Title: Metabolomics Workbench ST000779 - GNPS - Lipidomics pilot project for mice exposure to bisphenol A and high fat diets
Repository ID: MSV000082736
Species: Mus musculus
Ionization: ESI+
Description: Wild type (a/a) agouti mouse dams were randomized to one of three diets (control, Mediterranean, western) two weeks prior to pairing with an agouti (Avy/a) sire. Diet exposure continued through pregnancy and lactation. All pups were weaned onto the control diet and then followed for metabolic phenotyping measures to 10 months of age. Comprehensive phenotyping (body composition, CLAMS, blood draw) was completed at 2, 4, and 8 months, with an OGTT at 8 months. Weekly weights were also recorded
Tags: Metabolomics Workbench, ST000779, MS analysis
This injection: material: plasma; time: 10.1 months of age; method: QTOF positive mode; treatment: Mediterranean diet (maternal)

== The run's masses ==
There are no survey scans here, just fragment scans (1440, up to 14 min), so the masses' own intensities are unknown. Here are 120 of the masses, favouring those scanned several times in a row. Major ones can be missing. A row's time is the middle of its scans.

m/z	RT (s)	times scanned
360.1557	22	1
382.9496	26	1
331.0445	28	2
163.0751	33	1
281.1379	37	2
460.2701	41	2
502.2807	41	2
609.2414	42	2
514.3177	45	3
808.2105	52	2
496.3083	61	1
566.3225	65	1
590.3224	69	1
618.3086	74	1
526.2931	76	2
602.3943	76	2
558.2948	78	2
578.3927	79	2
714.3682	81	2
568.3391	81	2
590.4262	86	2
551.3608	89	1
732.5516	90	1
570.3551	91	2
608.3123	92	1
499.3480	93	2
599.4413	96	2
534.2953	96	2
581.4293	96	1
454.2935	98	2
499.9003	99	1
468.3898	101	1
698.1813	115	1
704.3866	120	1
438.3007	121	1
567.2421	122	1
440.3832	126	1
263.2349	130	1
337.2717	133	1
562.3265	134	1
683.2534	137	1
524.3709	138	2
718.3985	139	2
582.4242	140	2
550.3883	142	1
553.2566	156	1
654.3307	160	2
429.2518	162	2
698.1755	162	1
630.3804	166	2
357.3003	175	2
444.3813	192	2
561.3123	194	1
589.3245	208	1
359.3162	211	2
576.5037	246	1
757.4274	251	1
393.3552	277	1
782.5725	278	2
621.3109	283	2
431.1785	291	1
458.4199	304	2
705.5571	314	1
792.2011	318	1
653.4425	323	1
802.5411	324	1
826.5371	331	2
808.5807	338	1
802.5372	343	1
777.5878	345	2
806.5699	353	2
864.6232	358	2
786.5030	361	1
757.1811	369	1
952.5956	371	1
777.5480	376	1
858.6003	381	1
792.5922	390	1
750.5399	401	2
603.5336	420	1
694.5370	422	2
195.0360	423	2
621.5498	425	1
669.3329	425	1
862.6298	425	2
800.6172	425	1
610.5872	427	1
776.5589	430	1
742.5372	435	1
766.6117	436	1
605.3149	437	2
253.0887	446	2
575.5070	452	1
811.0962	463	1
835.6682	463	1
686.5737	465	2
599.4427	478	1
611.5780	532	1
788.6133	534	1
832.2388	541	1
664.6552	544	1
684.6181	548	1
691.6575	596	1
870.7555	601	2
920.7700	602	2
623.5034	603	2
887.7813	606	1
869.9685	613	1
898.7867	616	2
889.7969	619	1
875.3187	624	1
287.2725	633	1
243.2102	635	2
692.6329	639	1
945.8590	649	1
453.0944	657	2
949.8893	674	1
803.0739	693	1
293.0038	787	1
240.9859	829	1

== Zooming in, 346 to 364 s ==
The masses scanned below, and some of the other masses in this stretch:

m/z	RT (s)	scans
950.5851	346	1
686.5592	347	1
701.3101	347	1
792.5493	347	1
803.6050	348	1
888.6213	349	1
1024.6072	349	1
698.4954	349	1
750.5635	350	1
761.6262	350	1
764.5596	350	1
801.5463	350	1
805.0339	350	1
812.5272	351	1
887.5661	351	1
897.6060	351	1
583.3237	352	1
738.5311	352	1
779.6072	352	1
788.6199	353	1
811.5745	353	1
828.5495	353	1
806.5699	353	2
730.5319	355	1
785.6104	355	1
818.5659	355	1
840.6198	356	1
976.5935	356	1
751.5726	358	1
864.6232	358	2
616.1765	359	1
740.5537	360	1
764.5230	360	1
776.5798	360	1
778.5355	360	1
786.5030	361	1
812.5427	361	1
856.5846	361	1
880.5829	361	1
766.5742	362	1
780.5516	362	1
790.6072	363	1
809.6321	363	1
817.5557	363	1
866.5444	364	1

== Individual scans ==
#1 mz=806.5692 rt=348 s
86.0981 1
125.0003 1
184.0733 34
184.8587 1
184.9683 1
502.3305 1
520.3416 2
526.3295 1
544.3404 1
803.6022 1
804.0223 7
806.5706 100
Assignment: [M+H]+ of PC 38:6, C46H80NO8P (rule-based lipid annotation).

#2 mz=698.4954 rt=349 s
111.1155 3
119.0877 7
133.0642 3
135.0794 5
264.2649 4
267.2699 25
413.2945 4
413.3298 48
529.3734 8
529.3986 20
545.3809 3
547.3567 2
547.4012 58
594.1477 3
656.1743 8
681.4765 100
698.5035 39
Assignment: Best ion formula, uncertain: C42H68NO7+.

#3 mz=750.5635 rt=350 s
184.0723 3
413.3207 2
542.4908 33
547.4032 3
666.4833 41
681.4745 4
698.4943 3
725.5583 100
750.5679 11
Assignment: Candidate ion formulas, none certain: C40H81NO9P+ 0.43.

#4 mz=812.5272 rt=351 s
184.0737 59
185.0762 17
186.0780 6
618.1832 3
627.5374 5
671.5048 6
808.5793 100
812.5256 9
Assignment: Formula only (level 4): ion C47H75NO8P+; adduct uncertain.

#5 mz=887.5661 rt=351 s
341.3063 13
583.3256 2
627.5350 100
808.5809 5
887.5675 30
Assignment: Ion C47H84O13P+, likely [M+H]+ of C47H83O13P; structure open. Likely class: Glycerophospholipids.

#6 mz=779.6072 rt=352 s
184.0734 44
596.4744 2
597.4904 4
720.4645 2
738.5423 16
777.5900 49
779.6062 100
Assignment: Best ion formula, uncertain: C45H84N2O6P+.

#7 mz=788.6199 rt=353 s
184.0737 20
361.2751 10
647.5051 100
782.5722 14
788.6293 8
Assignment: Ion C44H87NO8P+, likely [M+H]+ of C44H86NO8P; structure open. This scan alone may not settle the call.

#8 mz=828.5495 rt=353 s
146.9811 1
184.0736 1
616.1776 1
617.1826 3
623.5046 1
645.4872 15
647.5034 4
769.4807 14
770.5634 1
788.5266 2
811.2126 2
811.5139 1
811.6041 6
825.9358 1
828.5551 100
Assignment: Comes out with scan 1, and the two masses fit one molecule, C46H80NO8P, as [M+H]+ there and [M+Na]+ here. That would make the ion C46H80NNaO8P+.

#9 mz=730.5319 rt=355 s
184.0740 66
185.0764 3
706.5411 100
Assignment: Best ion formula, uncertain: C40H75NO8P+. What was isolated is the M+2 isotope of that ion.

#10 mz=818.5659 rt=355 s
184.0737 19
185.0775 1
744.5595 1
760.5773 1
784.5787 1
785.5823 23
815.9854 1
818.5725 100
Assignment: Best ion formula, uncertain: C47H81NO8P+.

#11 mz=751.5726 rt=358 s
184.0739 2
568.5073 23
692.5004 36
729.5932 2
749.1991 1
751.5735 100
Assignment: Lipid SM 36:2;O2 (C41H81N2O6P, [M+Na]+); chains and positions are not fixed.

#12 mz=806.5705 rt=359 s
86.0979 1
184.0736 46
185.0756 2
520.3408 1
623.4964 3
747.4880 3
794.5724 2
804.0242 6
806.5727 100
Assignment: Fragments are those of a phosphatidylcholine. Mass fits PC 38:6, C46H80NO8P, as [M+H]+.

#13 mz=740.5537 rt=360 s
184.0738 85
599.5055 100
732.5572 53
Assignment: Best ion formula, uncertain: C42H79NO7P+. Likely class: Glycerophospholipids.

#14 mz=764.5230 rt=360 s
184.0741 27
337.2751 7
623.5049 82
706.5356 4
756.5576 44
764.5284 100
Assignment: Ion formula C43H75NO8P+; adduct and structure open. Likely class: Glycerophospholipids.

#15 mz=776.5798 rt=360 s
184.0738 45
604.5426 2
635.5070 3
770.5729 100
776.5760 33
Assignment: Best ion formula, uncertain: C42H83NO9P+. Much of the strong signal is not assigned to this ion.

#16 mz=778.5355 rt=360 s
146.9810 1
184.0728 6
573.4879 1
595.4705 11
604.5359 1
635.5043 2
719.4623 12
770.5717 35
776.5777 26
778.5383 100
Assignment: Neutral losses: C3H9N to 719.4623. Best ion formula, uncertain: C42H78NNaO8P+.

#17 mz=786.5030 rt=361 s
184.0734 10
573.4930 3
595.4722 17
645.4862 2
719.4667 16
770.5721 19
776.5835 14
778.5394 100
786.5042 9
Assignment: Ion formula C43H74NNaO8P+; adduct and structure open. Another ion of the same compound would help confirm this. Much of the strong signal is not assigned to this ion.

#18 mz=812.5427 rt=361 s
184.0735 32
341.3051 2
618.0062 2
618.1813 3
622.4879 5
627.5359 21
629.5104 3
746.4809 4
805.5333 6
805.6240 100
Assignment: Ion formula C44H79NO10P+; adduct and structure open.

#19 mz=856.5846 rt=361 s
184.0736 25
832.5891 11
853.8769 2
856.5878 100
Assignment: Ion C50H83NO8P+, likely [M+H]+ of C50H82NO8P; structure open. Likely class: Glycerophospholipids.

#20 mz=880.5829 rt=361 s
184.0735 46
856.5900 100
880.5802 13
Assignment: Best ion formula, uncertain: C52H83NO8P+.

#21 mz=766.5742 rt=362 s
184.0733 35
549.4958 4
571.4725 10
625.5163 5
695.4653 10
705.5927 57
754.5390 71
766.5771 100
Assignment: Best ion formula, uncertain: C44H81NO7P+.

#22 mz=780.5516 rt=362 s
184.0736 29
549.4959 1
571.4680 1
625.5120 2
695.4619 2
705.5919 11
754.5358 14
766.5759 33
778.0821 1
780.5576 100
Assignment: phosphatidylcholine; PC 36:5; C44H78NO8P; [M+H]+.

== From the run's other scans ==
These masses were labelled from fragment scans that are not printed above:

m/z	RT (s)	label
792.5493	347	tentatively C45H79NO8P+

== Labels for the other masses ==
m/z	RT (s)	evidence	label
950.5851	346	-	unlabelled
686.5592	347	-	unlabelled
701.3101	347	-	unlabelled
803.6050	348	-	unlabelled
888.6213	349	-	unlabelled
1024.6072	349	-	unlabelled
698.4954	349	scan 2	tentatively C42H68NO7+
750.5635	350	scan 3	unlabelled
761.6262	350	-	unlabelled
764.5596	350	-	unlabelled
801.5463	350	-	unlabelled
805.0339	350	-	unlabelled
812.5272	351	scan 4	C47H75NO8P+
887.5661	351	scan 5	probably C47H83O13P [M+H]+
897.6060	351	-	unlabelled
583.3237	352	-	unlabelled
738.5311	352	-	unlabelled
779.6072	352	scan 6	tentatively C45H84N2O6P+
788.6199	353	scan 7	probably C44H86NO8P [M+H]+
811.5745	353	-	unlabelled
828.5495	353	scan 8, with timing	probably [M+Na]+ of the molecule that gives 806.5699 (PC 38:6)
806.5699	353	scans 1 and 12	PC 38:6, C46H80NO8P [M+H]+
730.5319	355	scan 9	perhaps an isotope peak of C40H75NO8P+
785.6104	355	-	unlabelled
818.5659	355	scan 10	tentatively C47H81NO8P+
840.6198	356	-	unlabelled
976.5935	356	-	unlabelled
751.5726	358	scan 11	SM 36:2;O2, C41H81N2O6P [M+Na]+
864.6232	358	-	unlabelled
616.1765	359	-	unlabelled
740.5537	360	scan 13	tentatively C42H79NO7P+
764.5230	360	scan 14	C43H75NO8P+
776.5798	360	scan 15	tentatively C42H83NO9P+ (the spectrum may be mixed)
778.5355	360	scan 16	tentatively C42H78NNaO8P+
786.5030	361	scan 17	probably C43H74NNaO8P+ (the spectrum may be mixed)
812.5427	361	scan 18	probably C44H79NO10P+
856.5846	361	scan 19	probably C50H82NO8P [M+H]+
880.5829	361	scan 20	tentatively C52H83NO8P+
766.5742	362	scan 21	tentatively C44H81NO7P+
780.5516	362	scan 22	PC 36:5, C44H78NO8P [M+H]+
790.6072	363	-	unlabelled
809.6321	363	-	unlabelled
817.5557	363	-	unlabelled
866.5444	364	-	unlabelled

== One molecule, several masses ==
- At 353 s, 2 masses probably come from one molecule, PC 38:6 (C46H80NO8P): 806.5699 [M+H]+ and 828.5495 [M+Na]+.